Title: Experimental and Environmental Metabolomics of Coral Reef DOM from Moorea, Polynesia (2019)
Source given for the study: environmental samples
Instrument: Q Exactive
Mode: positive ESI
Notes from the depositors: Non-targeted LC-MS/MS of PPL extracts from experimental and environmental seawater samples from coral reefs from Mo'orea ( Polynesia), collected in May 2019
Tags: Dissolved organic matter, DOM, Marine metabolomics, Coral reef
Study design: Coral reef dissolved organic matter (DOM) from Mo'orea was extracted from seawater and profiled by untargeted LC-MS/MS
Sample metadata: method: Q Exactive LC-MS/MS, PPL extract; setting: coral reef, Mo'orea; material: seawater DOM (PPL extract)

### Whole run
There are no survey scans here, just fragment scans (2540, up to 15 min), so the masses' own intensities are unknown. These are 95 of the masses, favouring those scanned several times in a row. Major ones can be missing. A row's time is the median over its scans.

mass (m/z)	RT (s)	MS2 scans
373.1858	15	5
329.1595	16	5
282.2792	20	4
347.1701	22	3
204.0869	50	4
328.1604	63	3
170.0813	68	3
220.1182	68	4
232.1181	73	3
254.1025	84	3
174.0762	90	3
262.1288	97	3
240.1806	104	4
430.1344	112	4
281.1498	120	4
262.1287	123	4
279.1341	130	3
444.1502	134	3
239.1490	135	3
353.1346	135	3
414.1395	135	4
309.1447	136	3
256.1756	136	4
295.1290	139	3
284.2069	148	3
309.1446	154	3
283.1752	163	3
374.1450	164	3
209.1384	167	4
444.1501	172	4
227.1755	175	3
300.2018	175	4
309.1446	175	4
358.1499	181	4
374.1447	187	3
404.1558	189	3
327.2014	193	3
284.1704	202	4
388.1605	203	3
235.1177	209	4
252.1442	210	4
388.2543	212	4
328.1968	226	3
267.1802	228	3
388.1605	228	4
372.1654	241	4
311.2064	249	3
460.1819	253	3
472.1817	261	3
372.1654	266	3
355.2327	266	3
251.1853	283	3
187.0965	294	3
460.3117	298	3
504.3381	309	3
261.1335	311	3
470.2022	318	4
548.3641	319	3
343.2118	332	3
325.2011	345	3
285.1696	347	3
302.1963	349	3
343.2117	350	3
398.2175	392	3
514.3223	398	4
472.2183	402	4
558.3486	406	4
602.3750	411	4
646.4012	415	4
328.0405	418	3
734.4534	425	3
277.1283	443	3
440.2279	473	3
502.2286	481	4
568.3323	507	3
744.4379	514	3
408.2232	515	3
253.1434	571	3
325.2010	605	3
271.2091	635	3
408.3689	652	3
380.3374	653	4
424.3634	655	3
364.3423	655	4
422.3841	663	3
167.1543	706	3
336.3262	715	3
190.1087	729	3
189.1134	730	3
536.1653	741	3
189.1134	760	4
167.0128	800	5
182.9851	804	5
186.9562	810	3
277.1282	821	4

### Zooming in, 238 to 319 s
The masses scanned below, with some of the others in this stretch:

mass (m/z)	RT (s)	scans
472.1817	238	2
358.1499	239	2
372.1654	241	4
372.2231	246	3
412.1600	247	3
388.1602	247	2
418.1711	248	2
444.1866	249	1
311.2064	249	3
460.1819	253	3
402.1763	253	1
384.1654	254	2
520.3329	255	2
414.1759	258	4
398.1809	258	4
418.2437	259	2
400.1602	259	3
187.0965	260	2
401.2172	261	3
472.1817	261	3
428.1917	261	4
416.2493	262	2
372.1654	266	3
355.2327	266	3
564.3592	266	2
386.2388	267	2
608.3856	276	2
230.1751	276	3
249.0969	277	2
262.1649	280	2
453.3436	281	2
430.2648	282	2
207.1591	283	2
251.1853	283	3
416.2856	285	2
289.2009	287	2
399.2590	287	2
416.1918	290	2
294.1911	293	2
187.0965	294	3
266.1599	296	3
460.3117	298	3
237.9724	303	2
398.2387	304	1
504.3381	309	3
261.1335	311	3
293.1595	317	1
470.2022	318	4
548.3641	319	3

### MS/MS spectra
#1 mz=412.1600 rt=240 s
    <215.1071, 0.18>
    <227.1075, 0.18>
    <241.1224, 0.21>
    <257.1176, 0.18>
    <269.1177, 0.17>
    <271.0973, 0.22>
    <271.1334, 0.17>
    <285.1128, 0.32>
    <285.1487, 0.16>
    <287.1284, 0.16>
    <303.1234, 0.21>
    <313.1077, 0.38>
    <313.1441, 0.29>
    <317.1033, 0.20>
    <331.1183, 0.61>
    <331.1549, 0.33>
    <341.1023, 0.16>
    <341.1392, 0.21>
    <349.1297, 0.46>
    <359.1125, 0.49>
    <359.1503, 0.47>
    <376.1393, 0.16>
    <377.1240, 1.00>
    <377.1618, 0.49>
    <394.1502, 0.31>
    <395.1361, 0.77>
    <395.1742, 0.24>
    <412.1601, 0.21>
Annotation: The ion is C19H26NO9+.

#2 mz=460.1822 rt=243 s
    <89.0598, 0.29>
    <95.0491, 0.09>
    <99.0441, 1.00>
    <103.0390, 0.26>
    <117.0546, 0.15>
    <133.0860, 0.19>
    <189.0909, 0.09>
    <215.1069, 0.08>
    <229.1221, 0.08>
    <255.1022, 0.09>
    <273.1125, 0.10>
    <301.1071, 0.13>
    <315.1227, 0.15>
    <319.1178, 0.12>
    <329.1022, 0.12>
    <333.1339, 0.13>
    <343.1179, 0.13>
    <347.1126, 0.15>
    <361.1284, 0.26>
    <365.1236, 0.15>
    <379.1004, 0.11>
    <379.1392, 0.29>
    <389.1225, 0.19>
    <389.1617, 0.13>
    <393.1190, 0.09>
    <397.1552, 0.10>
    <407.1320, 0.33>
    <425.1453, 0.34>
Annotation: Likely formula C20H26O11 ([M+NH4]+, ion C20H30NO11+).

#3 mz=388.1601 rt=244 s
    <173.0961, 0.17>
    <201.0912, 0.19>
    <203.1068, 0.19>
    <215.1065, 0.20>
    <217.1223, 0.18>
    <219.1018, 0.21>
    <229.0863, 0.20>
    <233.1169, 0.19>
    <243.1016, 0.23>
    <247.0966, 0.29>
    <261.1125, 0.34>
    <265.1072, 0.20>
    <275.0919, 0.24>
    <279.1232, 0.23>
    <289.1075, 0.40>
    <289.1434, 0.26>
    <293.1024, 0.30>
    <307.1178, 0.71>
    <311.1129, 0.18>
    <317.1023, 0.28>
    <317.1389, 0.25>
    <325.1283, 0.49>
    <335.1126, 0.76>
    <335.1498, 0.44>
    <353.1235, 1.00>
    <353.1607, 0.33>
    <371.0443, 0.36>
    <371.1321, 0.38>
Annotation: Likely formula C17H22O9 ([M+NH4]+, ion C17H26NO9+). Likely class: Prenol lipids.

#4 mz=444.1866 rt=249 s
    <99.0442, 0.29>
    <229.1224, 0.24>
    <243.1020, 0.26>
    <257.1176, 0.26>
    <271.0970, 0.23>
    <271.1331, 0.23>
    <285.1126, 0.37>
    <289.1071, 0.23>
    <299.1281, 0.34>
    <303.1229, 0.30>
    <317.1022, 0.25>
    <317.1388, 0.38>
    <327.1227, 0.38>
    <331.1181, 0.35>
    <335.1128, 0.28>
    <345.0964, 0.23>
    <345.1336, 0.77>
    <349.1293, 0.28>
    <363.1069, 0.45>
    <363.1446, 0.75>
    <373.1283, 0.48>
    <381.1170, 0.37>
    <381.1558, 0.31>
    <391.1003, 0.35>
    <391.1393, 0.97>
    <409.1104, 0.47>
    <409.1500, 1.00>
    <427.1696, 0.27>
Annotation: Likely formula C20H26O10 ([M+NH4]+, ion C20H30NO10+).

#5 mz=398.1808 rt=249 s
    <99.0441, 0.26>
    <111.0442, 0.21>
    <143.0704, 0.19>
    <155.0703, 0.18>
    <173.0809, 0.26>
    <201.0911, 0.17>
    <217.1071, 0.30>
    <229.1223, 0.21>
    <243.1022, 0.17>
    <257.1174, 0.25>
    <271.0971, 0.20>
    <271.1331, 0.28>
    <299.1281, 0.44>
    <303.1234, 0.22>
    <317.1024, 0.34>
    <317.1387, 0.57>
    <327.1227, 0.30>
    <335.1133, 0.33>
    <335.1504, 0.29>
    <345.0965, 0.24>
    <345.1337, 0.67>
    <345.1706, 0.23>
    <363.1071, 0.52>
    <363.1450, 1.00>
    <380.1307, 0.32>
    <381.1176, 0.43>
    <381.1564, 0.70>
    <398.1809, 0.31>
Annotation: Likely formula C19H24O8 ([M+NH4]+, ion C19H28NO8+).

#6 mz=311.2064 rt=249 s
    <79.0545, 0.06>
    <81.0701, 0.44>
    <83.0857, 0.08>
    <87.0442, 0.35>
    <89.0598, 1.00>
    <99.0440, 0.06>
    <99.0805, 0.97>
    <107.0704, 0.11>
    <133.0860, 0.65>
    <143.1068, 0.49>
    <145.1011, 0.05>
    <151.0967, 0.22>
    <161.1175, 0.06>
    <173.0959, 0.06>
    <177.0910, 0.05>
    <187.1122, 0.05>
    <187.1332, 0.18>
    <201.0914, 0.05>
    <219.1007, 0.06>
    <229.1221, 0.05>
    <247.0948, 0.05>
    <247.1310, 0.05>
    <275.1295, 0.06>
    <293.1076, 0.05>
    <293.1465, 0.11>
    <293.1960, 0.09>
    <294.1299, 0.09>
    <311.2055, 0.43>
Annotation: Likely formula C14H30O7 ([M+H]+, ion C14H31O7+).

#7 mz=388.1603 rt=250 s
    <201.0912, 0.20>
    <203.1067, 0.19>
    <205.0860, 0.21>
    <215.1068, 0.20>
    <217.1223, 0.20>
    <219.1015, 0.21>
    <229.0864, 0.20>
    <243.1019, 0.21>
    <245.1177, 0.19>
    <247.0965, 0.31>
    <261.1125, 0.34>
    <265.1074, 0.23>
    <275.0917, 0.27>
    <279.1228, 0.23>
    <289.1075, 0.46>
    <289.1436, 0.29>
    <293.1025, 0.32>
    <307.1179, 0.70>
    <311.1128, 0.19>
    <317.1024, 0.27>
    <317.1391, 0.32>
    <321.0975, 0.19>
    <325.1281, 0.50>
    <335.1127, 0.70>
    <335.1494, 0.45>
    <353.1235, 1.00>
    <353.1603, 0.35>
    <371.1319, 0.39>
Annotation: Likely formula C17H22O9 ([M+NH4]+, ion C17H26NO9+). Likely class: Prenol lipids.

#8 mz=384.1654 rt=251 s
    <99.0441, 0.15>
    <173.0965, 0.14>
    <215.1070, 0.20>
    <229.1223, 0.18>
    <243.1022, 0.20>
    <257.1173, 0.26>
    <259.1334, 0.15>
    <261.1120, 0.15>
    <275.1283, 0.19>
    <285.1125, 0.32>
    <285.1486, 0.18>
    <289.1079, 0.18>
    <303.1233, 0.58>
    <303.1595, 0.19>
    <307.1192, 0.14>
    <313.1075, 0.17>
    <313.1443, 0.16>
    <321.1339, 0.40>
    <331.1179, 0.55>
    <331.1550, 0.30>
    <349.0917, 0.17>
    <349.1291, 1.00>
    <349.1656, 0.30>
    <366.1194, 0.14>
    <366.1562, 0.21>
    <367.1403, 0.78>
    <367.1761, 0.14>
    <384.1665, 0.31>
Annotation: The ion is C18H26NO8+.

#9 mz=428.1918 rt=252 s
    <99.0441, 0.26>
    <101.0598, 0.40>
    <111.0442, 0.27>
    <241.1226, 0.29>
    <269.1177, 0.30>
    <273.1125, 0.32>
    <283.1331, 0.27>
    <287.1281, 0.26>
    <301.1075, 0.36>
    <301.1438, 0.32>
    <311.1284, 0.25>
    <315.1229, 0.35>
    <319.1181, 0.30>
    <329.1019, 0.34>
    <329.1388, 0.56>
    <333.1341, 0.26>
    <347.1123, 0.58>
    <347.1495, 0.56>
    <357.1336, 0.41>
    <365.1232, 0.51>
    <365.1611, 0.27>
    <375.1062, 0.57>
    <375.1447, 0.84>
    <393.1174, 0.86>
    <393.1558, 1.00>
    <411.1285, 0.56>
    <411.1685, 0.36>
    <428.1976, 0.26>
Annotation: Likely formula C20H26O9 ([M+NH4]+, ion C20H30NO9+).

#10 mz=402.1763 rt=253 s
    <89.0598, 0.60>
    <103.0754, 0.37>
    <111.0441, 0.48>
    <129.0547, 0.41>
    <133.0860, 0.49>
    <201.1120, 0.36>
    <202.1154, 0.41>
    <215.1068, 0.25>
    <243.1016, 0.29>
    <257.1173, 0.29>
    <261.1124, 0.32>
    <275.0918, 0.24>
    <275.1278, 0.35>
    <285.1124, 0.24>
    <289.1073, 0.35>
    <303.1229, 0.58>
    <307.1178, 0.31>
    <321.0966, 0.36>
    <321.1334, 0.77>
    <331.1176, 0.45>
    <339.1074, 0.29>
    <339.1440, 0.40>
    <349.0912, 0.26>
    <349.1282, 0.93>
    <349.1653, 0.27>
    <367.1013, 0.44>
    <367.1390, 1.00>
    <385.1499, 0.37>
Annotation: Likely formula C18H24O9 ([M+NH4]+, ion C18H28NO9+).

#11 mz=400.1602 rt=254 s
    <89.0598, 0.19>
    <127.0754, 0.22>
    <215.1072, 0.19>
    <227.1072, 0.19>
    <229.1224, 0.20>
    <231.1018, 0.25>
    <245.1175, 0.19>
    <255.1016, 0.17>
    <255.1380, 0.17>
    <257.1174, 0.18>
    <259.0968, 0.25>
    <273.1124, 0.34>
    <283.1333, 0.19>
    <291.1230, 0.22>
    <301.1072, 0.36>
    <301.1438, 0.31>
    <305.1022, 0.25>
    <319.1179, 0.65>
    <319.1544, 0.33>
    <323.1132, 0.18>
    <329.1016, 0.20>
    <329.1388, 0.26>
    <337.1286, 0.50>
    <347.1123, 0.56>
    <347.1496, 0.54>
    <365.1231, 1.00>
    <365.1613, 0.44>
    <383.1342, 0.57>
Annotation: The ion is C18H26NO9+.

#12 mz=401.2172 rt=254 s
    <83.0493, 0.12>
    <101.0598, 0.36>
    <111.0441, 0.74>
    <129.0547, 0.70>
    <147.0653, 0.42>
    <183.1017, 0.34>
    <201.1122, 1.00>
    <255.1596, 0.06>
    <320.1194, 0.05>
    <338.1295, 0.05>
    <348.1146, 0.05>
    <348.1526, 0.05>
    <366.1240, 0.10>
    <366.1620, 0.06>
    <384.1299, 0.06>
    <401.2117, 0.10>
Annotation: The ion is C20H33O8+. Likely class: Carboxylic acids and derivatives.

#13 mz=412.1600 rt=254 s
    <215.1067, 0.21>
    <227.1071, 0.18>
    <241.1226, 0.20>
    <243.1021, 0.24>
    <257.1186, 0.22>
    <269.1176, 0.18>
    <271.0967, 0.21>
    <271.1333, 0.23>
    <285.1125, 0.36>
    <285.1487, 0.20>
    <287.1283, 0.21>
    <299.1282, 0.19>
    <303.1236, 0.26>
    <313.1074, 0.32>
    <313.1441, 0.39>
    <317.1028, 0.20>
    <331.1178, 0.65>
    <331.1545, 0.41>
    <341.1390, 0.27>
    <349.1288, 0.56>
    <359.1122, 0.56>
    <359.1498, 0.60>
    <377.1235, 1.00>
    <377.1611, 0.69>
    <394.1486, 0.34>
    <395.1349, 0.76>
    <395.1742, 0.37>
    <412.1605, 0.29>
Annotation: The ion is C19H26NO9+.

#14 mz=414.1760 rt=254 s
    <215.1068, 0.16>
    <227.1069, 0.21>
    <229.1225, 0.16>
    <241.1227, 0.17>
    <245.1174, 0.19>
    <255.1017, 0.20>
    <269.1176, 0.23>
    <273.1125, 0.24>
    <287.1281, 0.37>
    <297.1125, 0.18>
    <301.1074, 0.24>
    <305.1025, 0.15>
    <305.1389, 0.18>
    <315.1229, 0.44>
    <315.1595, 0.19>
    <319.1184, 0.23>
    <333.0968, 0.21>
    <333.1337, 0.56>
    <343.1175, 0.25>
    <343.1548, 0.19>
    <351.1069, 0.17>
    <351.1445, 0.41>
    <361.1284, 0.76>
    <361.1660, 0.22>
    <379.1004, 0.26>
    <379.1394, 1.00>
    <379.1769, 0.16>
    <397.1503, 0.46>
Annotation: Likely formula C19H24O9 ([M+NH4]+, ion C19H28NO9+).

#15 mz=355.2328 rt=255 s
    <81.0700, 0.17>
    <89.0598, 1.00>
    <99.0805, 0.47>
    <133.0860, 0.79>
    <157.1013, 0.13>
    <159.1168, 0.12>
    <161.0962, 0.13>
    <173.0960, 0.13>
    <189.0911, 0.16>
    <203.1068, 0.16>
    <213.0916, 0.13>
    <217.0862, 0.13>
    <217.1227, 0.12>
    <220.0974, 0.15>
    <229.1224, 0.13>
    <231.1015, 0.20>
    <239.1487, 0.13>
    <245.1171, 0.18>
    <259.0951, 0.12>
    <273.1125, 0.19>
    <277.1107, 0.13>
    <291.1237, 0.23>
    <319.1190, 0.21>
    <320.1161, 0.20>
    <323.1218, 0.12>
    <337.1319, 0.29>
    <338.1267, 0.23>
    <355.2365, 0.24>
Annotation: Likely formula C16H34O8 ([M+H]+, ion C16H35O8+).

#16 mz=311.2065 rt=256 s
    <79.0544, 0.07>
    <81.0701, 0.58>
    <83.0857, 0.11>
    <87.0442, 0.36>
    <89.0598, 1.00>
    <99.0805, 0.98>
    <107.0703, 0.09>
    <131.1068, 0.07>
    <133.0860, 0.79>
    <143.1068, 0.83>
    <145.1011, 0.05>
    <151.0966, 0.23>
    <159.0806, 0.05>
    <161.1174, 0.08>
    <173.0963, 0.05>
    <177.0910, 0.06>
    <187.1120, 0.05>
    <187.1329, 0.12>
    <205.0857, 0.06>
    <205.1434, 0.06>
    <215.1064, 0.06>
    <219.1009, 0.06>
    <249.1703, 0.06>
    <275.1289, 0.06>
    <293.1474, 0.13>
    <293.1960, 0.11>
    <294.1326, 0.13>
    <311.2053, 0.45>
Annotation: Likely formula C14H30O7 ([M+H]+, ion C14H31O7+).

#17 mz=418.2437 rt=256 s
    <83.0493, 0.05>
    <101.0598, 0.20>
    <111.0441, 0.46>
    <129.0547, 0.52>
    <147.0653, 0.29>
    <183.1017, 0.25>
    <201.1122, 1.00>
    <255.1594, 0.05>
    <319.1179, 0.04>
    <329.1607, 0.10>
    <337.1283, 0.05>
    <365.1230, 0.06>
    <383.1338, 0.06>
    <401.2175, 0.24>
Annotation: The ion is C20H36NO8+.

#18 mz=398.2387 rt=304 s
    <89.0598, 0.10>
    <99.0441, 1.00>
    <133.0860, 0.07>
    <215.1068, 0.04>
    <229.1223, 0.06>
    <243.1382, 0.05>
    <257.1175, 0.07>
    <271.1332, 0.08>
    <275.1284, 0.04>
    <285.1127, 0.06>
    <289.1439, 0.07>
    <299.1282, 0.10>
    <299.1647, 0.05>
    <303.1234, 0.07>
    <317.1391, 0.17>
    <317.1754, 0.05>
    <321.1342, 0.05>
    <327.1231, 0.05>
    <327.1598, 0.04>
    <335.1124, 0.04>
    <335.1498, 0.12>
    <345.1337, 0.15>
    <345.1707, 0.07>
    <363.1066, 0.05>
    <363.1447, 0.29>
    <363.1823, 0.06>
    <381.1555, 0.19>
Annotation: Likely formula C17H32O9 ([M+NH4]+, ion C17H36NO9+).
Ranked candidates for C17H32O9 [M+NH4]+:
C=CC(=O)OCCOCCOCCOCCOCCOCCOCCO 0.44
something else 0.56

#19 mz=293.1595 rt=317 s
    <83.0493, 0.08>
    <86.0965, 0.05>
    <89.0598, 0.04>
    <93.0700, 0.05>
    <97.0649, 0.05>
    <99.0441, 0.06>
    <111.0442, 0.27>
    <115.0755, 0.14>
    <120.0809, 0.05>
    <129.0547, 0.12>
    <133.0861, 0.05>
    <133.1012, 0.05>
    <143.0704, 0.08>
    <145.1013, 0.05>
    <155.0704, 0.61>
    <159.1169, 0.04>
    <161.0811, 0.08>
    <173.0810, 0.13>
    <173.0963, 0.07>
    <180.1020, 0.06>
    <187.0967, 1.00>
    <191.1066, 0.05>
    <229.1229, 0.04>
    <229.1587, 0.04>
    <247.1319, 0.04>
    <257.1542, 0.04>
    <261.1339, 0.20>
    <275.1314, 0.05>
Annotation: Likely formula C13H24O7 ([M+H]+, ion C13H25O7+).

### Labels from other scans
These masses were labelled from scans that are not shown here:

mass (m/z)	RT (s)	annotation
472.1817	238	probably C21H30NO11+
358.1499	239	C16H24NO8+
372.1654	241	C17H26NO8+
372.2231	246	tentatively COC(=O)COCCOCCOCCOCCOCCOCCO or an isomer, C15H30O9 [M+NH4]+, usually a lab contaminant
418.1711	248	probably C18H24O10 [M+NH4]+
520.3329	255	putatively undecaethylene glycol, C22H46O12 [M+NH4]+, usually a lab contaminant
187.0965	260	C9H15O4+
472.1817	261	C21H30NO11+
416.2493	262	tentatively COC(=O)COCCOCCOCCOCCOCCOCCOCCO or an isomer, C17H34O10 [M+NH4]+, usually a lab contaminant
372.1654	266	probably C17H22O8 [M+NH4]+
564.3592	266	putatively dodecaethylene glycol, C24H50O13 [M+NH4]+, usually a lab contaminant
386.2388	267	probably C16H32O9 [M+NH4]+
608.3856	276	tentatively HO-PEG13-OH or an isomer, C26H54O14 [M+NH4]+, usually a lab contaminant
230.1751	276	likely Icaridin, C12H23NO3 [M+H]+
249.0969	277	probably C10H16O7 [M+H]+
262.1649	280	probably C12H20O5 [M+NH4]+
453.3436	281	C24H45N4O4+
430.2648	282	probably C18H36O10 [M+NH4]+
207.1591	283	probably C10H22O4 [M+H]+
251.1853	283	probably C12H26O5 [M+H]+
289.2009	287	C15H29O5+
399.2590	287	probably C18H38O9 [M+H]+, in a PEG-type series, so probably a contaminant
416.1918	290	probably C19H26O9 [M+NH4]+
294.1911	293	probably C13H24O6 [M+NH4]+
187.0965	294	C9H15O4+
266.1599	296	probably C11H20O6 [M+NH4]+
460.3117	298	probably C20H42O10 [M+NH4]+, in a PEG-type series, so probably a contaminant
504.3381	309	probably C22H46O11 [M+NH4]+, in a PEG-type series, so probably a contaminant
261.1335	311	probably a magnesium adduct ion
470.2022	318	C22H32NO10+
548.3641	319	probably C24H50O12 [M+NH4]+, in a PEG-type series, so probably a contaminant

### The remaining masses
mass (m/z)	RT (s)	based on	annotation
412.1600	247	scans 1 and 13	C19H26NO9+
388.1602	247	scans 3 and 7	probably C17H22O9 [M+NH4]+
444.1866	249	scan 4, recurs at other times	probably C20H26O10 [M+NH4]+ (perhaps background, or a peak's tail)
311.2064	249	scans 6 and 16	probably C14H30O7 [M+H]+, in a PEG-type series, so probably a contaminant
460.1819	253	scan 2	probably C20H26O11 [M+NH4]+
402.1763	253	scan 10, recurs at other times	probably C18H24O9 [M+NH4]+ (perhaps background, or a peak's tail)
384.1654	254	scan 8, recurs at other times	C18H26NO8+ (perhaps background, or a peak's tail)
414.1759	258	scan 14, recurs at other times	probably C19H24O9 [M+NH4]+ (perhaps background, or a peak's tail)
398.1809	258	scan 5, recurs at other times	probably C19H24O8 [M+NH4]+ (perhaps background, or a peak's tail)
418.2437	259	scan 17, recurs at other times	C20H36NO8+ (perhaps background, or a peak's tail)
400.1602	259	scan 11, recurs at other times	C18H26NO9+ (perhaps background, or a peak's tail)
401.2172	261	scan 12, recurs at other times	C20H33O8+ (perhaps background, or a peak's tail)
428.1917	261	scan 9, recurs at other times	probably C20H26O9 [M+NH4]+ (perhaps background, or a peak's tail)
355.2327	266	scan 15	probably C16H34O8 [M+H]+, in a PEG-type series, so probably a contaminant
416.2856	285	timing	probably [M+NH4]+ of the molecule that gives 399.2590 (C18H38O9), in a PEG-type series, so probably a contaminant
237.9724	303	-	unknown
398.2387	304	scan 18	probably C17H32O9 [M+NH4]+
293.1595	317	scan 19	probably C13H24O7 [M+H]+

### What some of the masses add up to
- At 287 s, 2 masses probably come from one molecule, C18H38O9, in a PEG-type series, so probably a contaminant: 399.2590 [M+H]+ and 416.2856 [M+NH4]+.